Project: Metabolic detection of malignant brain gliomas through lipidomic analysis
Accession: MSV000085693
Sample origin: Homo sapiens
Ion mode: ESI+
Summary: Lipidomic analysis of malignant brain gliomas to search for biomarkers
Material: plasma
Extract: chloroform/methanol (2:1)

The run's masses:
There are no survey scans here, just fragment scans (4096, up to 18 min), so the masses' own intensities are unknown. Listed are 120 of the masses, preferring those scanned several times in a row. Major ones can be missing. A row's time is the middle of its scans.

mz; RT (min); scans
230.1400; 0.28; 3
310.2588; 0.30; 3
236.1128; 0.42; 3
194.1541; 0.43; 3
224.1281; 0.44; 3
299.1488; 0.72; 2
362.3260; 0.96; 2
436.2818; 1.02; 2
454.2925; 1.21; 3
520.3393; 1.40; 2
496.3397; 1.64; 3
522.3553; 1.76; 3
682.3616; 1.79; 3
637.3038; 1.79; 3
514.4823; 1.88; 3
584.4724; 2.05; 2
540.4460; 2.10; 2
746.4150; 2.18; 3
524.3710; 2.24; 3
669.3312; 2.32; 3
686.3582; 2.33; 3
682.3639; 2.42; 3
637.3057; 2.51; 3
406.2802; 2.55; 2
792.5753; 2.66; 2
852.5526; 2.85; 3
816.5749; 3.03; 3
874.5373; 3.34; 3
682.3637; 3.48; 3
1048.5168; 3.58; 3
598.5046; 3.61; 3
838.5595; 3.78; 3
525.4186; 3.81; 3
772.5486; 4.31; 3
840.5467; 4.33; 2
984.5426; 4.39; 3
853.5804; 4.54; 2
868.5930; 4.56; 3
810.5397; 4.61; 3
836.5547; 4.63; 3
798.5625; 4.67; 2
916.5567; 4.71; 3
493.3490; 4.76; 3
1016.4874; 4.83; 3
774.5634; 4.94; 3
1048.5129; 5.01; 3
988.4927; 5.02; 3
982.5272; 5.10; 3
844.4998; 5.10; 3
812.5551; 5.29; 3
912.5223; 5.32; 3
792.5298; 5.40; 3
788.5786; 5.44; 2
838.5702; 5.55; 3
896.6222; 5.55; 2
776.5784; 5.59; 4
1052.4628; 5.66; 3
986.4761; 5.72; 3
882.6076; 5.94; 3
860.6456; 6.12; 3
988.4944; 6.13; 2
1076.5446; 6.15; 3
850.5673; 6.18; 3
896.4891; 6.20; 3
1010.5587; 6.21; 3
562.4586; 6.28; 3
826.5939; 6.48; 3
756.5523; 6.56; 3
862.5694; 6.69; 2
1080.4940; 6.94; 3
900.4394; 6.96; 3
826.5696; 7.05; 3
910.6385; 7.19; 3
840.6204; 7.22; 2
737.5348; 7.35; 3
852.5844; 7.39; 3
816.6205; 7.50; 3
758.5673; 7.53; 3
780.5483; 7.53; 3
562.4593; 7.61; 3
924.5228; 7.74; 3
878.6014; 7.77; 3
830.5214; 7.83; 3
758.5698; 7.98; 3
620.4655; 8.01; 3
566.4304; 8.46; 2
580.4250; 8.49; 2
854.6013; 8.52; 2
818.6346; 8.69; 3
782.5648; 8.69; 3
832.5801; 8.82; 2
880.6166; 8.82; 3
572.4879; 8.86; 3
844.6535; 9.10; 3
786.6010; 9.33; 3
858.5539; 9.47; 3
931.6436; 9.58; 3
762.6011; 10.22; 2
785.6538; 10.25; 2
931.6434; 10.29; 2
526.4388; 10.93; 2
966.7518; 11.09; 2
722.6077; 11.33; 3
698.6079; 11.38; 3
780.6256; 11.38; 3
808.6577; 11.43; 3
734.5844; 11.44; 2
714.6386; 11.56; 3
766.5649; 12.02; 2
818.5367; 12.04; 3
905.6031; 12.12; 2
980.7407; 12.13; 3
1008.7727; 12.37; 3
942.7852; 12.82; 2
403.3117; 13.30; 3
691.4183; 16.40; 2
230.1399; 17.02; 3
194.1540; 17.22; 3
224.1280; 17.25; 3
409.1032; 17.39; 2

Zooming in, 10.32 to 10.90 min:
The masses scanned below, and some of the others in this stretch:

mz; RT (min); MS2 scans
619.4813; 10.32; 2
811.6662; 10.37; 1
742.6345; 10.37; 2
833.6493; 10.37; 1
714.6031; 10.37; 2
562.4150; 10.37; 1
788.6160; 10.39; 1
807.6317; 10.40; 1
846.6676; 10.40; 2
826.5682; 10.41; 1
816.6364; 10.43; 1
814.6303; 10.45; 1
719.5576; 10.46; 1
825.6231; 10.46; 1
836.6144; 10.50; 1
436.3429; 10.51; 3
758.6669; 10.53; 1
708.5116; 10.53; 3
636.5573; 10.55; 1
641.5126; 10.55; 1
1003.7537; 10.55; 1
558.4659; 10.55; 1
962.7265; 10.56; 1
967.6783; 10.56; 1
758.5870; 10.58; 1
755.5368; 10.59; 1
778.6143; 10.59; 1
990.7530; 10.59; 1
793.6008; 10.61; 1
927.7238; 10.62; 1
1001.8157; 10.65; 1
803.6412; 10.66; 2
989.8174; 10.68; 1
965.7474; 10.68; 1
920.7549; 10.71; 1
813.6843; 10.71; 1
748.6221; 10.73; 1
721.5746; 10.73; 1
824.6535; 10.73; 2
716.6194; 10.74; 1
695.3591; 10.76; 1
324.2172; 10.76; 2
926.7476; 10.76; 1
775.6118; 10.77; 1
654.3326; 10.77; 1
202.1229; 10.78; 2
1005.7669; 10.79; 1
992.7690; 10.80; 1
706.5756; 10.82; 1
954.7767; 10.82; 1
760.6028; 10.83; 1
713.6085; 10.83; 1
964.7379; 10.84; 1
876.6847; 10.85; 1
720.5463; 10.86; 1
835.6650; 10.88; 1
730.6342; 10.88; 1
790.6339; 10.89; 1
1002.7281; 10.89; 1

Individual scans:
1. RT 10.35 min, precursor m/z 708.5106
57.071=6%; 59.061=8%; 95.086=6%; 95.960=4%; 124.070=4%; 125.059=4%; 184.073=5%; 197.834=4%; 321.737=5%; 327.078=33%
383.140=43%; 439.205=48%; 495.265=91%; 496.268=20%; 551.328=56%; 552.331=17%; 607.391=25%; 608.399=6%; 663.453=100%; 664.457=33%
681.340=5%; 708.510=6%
Precursor loses C2H7N to 663.453. Small ions: 95.086 C7H11+, 59.061 C2H7N2+, 57.071 C4H9+. No confident formula. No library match.

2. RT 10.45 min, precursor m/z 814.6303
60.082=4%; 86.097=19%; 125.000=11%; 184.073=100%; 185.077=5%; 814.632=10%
[M+H]+ of PC 38:2, C46H88NO8P (rule-based lipid annotation).
Fragment ions:
m/z 814.632 precursor
m/z 184.073 C5H15NO4P+
m/z 125.000 C2H6O4P+
m/z 86.097 C5H12N+

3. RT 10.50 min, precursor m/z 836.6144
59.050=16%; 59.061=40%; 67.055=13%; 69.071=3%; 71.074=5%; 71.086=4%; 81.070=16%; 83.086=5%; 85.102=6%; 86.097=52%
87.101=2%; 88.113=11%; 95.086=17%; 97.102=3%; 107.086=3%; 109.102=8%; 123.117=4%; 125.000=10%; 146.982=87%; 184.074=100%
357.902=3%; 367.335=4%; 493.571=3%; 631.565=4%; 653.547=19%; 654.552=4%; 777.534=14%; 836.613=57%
Comes out with scan 2, and the two masses fit one molecule, C46H88NO8P, as [M+H]+ there and [M+Na]+ here. The ion is then C46H88NNaO8P+.
Fragment ions:
m/z 836.613 precursor
m/z 146.982 C2H5NaO4P+
m/z 109.102 C8H13+
m/z 95.086 C7H11+
m/z 88.113 C5H14N+
m/z 86.097 C5H12N+
m/z 85.102 C6H13+
m/z 83.086 C6H11+
m/z 81.070 C6H9+
m/z 71.086 C5H11+
m/z 67.055 C5H7+
m/z 59.050 C3H7O+

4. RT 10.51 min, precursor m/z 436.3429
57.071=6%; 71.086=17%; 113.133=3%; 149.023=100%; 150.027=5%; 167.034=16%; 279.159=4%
Likely formula C26H42O4 ([M+NH4]+, ion C26H46NO4+). (p = 0.93). Likely class: Benzene and substituted derivatives.
Fragment ions:
m/z 167.034 C8H7O4+
m/z 149.023 C8H5O3+
m/z 71.086 C5H11+
m/z 57.071 C4H9+
Candidates for C26H42O4 [M+NH4]+, with the chance of each:
Dinonyl phthalate, CCCCCCCCCOC(=O)c1ccccc1C(=O)OCCCCCCCCC 11%
Octyl decyl phthalate, CCCCCCCCCCOC(=O)c1ccccc1C(=O)OCCCCCCCC 5%
1-O-heptyl 2-O-undecyl benzene-1,2-dicarboxylate, CCCCCCCCCCCOC(=O)c1ccccc1C(=O)OCCCCCCC 4%
bis(2-ethylheptyl) benzene-1,2-dicarboxylate, CCCCCC(CC)COC(=O)c1ccccc1C(=O)OCC(CC)CCCCC 3%
none of these 77%

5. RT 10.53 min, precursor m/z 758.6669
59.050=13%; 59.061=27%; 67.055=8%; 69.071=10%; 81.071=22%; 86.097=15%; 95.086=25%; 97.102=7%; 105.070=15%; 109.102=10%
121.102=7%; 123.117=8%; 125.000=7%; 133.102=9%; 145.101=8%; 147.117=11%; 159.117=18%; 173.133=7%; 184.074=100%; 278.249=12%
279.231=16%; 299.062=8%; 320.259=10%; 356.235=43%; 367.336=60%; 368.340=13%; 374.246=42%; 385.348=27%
Small ions: 173.133 C13H17+, 159.117 C12H15+, 147.117 C11H15+, 145.101 C11H13+, 133.102 C10H13+, 123.117 C9H15+, 121.102 C9H13+, 109.102 C8H13+, 105.070 C8H9+, 97.102 C7H13+, 95.086 C7H11+, 86.097 C5H12N+, 81.071 C6H9+, 69.071 C5H9+, 67.055 C5H7+, 59.061 C2H7N2+, 59.050 C3H7O+. No confident formula. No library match.

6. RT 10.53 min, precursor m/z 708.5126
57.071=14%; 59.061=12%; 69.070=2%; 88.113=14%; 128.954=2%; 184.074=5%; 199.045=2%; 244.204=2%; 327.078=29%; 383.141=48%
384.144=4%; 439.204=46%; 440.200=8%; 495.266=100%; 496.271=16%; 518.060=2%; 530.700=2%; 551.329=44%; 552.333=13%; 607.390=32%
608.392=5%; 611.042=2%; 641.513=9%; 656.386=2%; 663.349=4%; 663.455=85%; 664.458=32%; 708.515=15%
Precursor loses C2H7N to 663.455. Small ions: 88.113 C5H14N+, 59.061 C2H7N2+, 57.071 C4H9+. No confident formula. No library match.

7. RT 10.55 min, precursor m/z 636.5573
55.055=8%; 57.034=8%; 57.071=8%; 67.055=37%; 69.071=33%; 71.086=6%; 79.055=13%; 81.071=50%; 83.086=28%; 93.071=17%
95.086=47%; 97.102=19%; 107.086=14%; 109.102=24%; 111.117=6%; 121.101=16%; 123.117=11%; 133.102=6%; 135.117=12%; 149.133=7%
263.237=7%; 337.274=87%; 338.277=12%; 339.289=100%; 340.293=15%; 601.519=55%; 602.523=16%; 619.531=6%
Lipid: DG 18:1_18:2 (C39H70O5, [M+NH4]+). Double-bond positions are not determined.
Fragment ions:
m/z 619.531 C39H71O5+ (loss of NH3)
m/z 601.519 C39H69O4+ (loss of H2O + NH3)
m/z 339.289 C21H39O3+
m/z 337.274 C21H37O3+
m/z 263.237 C18H31O+
m/z 149.133 C11H17+
m/z 135.117 C10H15+
m/z 133.102 C10H13+
m/z 123.117 C9H15+
m/z 121.101 C9H13+
m/z 111.117 C8H15+
m/z 109.102 C8H13+
m/z 107.086 C8H11+
m/z 97.102 C7H13+
m/z 95.086 C7H11+
m/z 93.071 C7H9+
m/z 83.086 C6H11+
m/z 81.071 C6H9+
m/z 79.055 C6H7+
m/z 71.086 C5H11+
m/z 69.071 C5H9+
m/z 67.055 C5H7+
m/z 57.071 C4H9+
m/z 57.034 C3H5O+
m/z 55.055 C4H7+

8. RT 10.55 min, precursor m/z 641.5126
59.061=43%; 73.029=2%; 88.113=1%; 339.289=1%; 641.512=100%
Appears at about the same time as scan 7, and together they fit one molecule, C39H70O5, as [M+NH4]+ there and [M+Na]+ here. That would make the ion C39H70NaO5+.

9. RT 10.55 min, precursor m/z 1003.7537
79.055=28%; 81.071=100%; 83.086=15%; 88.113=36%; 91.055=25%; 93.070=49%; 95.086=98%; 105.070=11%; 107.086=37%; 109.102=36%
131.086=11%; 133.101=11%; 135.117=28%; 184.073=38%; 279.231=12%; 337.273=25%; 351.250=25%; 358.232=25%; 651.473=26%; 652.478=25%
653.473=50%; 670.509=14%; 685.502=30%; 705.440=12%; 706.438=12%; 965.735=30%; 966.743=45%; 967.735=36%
Precursor loses 2 H2O to 967.735. Small ions: 135.117 C10H15+, 133.101 C10H13+, 131.086 C10H11+, 109.102 C8H13+, 107.086 C8H11+, 105.070 C8H9+, 95.086 C7H11+, 93.070 C7H9+, 91.055 C7H7+, 88.113 C5H14N+, 83.086 C6H11+, 81.071 C6H9+, 79.055 C6H7+. Possible markers: 91.055 (benzyl or tropylium). No confident formula. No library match.

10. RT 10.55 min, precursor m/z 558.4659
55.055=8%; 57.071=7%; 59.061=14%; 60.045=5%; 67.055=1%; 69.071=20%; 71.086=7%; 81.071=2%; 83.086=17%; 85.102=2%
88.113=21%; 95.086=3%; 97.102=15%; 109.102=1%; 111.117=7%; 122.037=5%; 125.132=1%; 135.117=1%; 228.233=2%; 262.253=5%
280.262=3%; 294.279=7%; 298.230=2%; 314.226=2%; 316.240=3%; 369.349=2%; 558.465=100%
Small ions: 135.117 C10H15+, 125.132 C9H17+, 111.117 C8H15+, 109.102 C8H13+, 97.102 C7H13+, 95.086 C7H11+, 88.113 C5H14N+, 85.102 C6H13+, 83.086 C6H11+, 81.071 C6H9+, 71.086 C5H11+, 69.071 C5H9+, 67.055 C5H7+, 60.045 C2H6NO+, 59.061 C2H7N2+, 57.071 C4H9+, 55.055 C4H7+. No confident formula. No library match.

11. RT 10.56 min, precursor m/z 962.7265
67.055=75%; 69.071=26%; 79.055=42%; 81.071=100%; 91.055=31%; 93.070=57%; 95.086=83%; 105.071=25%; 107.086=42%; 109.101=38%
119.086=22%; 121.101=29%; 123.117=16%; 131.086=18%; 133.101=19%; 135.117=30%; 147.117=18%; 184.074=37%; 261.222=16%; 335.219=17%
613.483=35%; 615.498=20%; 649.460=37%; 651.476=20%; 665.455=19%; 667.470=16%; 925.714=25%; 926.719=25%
Small ions: 147.117 C11H15+, 135.117 C10H15+, 133.101 C10H13+, 131.086 C10H11+, 123.117 C9H15+, 121.101 C9H13+, 119.086 C9H11+, 109.101 C8H13+, 107.086 C8H11+, 105.071 C8H9+, 95.086 C7H11+, 93.070 C7H9+, 91.055 C7H7+, 81.071 C6H9+, 79.055 C6H7+, 69.071 C5H9+, 67.055 C5H7+. Possible markers: 91.055 (benzyl or tropylium). No confident formula. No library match.

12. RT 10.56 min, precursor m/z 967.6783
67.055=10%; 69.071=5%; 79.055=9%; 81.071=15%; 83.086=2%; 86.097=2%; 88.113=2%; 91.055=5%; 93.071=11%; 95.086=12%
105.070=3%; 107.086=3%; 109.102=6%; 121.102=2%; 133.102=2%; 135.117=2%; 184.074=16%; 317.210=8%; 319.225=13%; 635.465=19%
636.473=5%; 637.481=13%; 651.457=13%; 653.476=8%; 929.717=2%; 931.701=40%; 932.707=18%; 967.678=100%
Precursor loses HCl to 931.701. Small ions: 135.117 C10H15+, 109.102 C8H13+, 107.086 C8H11+, 105.070 C8H9+, 95.086 C7H11+, 93.071 C7H9+, 91.055 C7H7+, 88.113 C5H14N+, 86.097 C5H12N+, 81.071 C6H9+, 79.055 C6H7+, 69.071 C5H9+, 67.055 C5H7+. No confident formula. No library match.

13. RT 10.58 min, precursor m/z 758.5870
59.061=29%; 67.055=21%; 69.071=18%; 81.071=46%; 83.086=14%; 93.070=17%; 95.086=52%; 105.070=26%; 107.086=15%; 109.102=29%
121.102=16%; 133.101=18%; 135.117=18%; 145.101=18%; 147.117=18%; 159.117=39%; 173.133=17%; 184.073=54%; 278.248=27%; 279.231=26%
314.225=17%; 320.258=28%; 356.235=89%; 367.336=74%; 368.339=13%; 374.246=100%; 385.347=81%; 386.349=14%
Small ions: 173.133 C13H17+, 159.117 C12H15+, 147.117 C11H15+, 145.101 C11H13+, 135.117 C10H15+, 133.101 C10H13+, 121.102 C9H13+, 109.102 C8H13+, 107.086 C8H11+, 105.070 C8H9+, 95.086 C7H11+, 93.070 C7H9+, 83.086 C6H11+, 81.071 C6H9+, 69.071 C5H9+, 67.055 C5H7+, 59.061 C2H7N2+. Candidate ion formulas, none certain: C46H80NO7+, score 0.10. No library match.

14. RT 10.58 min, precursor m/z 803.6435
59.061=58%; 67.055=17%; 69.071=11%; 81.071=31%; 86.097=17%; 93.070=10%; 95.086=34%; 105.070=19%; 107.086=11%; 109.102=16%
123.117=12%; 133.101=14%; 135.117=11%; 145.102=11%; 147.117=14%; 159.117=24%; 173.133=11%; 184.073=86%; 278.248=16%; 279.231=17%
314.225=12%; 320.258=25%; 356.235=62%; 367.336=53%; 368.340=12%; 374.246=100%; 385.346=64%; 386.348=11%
Small ions: 173.133 C13H17+, 159.117 C12H15+, 147.117 C11H15+, 145.102 C11H13+, 135.117 C10H15+, 133.101 C10H13+, 123.117 C9H15+, 109.102 C8H13+, 107.086 C8H11+, 105.070 C8H9+, 95.086 C7H11+, 93.070 C7H9+, 86.097 C5H12N+, 81.071 C6H9+, 69.071 C5H9+, 67.055 C5H7+, 59.061 C2H7N2+. No confident formula. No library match.

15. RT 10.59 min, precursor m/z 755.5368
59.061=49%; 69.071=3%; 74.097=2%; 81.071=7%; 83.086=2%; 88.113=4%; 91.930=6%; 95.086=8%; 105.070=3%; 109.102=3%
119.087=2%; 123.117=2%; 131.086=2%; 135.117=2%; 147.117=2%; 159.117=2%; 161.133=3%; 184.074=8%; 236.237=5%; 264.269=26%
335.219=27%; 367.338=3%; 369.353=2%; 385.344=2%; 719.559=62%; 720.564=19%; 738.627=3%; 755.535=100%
Precursor loses HCl to 719.559. Small ions: 95.086 C7H11+, 88.113 C5H14N+, 81.071 C6H9+, 69.071 C5H9+, 59.061 C2H7N2+. No confident formula. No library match.

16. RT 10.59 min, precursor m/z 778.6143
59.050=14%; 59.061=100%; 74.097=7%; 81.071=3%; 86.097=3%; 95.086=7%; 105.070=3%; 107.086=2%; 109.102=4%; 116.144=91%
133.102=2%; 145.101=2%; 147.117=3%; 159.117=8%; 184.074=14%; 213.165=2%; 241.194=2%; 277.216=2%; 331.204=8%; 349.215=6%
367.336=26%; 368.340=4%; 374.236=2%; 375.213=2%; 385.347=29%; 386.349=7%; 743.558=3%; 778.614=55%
Ion formula C44H85NNaO8+; adduct and structure open. (p = 0.93). Likely class: Sphingolipids. This ion alone may not settle the call.
Fragment ions:
m/z 778.614 precursor
m/z 159.117 C12H15+
m/z 116.144 C7H18N+
m/z 95.086 C7H11+
m/z 74.097 C4H12N+
m/z 59.050 C3H7O+

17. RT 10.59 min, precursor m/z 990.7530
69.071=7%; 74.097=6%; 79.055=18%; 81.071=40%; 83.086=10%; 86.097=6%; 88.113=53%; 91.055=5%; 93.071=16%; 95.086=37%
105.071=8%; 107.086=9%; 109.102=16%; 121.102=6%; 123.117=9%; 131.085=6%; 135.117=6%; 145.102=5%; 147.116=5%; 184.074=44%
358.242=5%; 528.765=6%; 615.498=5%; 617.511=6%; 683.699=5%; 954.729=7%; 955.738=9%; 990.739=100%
Small ions: 145.102 C11H13+, 135.117 C10H15+, 131.085 C10H11+, 123.117 C9H15+, 121.102 C9H13+, 109.102 C8H13+, 107.086 C8H11+, 105.071 C8H9+, 95.086 C7H11+, 93.071 C7H9+, 91.055 C7H7+, 88.113 C5H14N+, 86.097 C5H12N+, 83.086 C6H11+, 81.071 C6H9+, 79.055 C6H7+, 74.097 C4H12N+, 69.071 C5H9+. No confident formula. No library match.

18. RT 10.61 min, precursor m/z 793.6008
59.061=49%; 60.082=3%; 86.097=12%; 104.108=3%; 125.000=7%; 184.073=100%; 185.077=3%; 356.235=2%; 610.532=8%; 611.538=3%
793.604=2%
Small ions: 86.097 C5H12N+, 59.061 C2H7N2+. No confident formula. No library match.

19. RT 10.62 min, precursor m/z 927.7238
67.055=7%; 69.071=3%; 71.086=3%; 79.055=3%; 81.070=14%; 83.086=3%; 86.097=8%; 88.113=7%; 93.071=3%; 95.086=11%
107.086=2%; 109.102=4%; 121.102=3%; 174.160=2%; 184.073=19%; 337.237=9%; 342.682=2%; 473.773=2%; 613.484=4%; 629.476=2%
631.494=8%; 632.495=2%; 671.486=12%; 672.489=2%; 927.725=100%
Small ions: 174.160 C8H20N3O+, 121.102 C9H13+, 109.102 C8H13+, 107.086 C8H11+, 95.086 C7H11+, 93.071 C7H9+, 88.113 C5H14N+, 86.097 C5H12N+, 83.086 C6H11+, 81.070 C6H9+, 79.055 C6H7+, 71.086 C5H11+, 69.071 C5H9+, 67.055 C5H7+. No confident formula. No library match.

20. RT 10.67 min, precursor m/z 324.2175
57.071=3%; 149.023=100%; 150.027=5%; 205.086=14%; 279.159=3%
[M+NH4]+ of C18H26O4; a weak lead is 2-O-(3-methylbutyl) 1-O-pentyl benzene-1,2-dicarboxylate, CCCCCOC(=O)c1ccccc1C(=O)OCCC(C)C or something close to it. (p = 0.51).
Fragment ions:
m/z 149.023 C8H5O3+

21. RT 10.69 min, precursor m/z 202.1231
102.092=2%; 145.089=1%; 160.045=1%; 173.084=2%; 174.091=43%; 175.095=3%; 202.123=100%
Tentatively 6-ethoxy-2,4-dimethylquinoline, CCOc1ccc2nc(C)cc(C)c2c1 (C13H15NO, [M+H]+). (p = 0.66).
Fragment ions:
m/z 202.123 precursor
m/z 174.091 C11H12NO+ (loss of C2H4)
m/z 102.092 C5H12NO+
Candidates for C13H15NO [M+H]+, with the chance of each:
6-ethoxy-2,4-dimethylquinoline, CCOc1ccc2nc(C)cc(C)c2c1 66%
none of these 34%

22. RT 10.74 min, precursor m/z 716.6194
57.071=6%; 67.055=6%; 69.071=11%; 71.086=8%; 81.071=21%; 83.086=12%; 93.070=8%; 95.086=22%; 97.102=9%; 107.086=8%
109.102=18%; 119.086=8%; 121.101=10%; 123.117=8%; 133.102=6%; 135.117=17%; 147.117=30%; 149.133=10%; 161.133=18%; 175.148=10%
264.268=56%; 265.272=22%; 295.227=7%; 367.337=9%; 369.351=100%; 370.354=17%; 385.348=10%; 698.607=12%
Best ion formula, uncertain: C45H82NO5+. This ion alone may not settle the call. (p = 0.83).
Fragment ions:
m/z 698.607 C45H80NO4+ (loss of H2O)
m/z 385.348 C27H45O+
m/z 369.351 C27H45+
m/z 367.337 C27H43+
m/z 295.227 C18H31O3+
m/z 264.268 C18H34N+
m/z 175.148 C13H19+
m/z 161.133 C12H17+
m/z 149.133 C11H17+
m/z 147.117 C11H15+
m/z 135.117 C10H15+
m/z 133.102 C10H13+
m/z 123.117 C9H15+
m/z 121.101 C9H13+
m/z 119.086 C9H11+
m/z 109.102 C8H13+
m/z 107.086 C8H11+
m/z 97.102 C7H13+
m/z 95.086 C7H11+
m/z 93.070 C7H9+
m/z 83.086 C6H11+
m/z 81.071 C6H9+
m/z 71.086 C5H11+
m/z 69.071 C5H9+
m/z 67.055 C5H7+
m/z 57.071 C4H9+

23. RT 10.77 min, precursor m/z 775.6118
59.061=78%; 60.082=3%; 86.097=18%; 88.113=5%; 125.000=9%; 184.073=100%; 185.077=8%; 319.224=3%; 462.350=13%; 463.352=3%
Small ions: 88.113 C5H14N+, 86.097 C5H12N+, 59.061 C2H7N2+. No confident formula. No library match.

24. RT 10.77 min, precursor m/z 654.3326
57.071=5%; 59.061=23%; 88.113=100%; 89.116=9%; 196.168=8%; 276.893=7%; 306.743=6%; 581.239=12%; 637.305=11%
Small ions: 88.113 C5H14N+, 59.061 C2H7N2+. No confident formula. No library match.

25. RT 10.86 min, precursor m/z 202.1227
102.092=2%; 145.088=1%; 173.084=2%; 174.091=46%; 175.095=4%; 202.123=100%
Tentatively 6-ethoxy-2,4-dimethylquinoline, CCOc1ccc2nc(C)cc(C)c2c1 (C13H15NO, [M+H]+). (p = 0.66).
Fragment ions:
m/z 202.123 precursor
m/z 174.091 C11H12NO+ (loss of C2H4)
m/z 102.092 C5H12NO+
Candidates for C13H15NO [M+H]+, with the chance of each:
6-ethoxy-2,4-dimethylquinoline, CCOc1ccc2nc(C)cc(C)c2c1 66%
none of these 34%

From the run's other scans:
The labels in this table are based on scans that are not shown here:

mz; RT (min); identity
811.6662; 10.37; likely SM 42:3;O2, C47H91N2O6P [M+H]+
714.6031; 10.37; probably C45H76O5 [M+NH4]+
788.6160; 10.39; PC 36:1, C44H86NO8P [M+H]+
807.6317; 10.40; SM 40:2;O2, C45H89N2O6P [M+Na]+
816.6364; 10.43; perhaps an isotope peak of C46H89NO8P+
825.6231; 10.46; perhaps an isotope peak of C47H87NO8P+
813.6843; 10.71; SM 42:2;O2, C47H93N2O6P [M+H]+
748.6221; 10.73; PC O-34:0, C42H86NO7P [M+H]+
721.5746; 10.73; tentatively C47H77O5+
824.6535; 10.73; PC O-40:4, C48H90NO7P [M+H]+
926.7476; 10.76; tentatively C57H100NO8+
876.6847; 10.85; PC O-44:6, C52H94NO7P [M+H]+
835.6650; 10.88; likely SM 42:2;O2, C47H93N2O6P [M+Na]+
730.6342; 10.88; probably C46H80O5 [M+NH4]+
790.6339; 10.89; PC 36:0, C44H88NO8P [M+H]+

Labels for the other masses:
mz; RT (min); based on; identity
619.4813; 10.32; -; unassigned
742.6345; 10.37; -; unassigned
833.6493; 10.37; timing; probably [M+Na]+ of the molecule that gives 811.6662 (likely SM 42:3;O2)
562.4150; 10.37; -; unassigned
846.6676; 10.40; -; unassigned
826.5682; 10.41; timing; probably [M+K]+ of the molecule that gives 788.6160 (PC 36:1)
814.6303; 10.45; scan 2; PC 38:2, C46H88NO8P [M+H]+
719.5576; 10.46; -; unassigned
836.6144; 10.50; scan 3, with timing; probably [M+Na]+ of the molecule that gives 814.6303 (PC 38:2)
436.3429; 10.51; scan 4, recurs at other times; probably C26H42O4 [M+NH4]+ (perhaps background, or a peak's tail)
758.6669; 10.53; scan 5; unassigned
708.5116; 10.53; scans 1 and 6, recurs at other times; unassigned (perhaps background, or a peak's tail)
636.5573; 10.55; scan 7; DG 18:1_18:2, C39H70O5 [M+NH4]+
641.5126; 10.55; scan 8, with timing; probably [M+Na]+ of the molecule that gives 636.5573 (DG 18:1_18:2)
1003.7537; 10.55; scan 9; unassigned
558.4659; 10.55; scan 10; unassigned
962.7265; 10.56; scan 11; unassigned
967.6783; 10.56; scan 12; unassigned
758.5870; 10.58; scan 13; unassigned
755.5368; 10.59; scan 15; unassigned
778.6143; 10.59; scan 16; probably C44H85NNaO8+
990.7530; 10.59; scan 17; unassigned
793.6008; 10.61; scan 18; unassigned
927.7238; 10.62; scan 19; unassigned
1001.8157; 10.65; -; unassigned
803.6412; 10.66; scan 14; unassigned
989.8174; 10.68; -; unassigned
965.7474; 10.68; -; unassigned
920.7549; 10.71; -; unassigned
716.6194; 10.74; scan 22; tentatively C45H82NO5+
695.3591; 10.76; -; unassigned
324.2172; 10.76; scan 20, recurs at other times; tentatively 2-O-(3-methylbutyl) 1-O-pentyl benzene-1,2-dicarboxylate or an isomer, C18H26O4 [M+NH4]+, usually a lab contaminant (perhaps background, or a peak's tail)
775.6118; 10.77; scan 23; unassigned
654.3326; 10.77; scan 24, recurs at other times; unassigned (perhaps background, or a peak's tail)
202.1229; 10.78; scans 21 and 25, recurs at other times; tentatively 6-ethoxy-2,4-dimethylquinoline, C13H15NO [M+H]+ (perhaps background, or a peak's tail)
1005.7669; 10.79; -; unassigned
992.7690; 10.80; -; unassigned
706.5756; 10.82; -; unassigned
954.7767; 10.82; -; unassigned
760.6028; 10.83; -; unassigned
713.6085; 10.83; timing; probably [M+H]+ of the molecule that gives 730.6342 (C46H80O5)
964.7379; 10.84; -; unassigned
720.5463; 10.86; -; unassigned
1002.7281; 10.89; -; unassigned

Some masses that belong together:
- At 10.37 min, 2 masses probably come from one molecule, likely SM 42:3;O2 (C47H91N2O6P): 811.6662 [M+H]+ and 833.6493 [M+Na]+.
- At 10.39 min, 2 masses probably come from one molecule, PC 36:1 (C44H86NO8P): 788.6160 [M+H]+ and 826.5682 [M+K]+.
- At 10.45 min, 2 masses probably come from one molecule, PC 38:2 (C46H88NO8P): 814.6303 [M+H]+ and 836.6144 [M+Na]+.
- At 10.55 min, 2 masses probably come from one molecule, DG 18:1_18:2 (C39H70O5): 636.5573 [M+NH4]+ and 641.5126 [M+Na]+.
- At 10.88 min, 2 masses probably come from one molecule, C46H80O5: 730.6342 [M+NH4]+ and 713.6085 [M+H]+.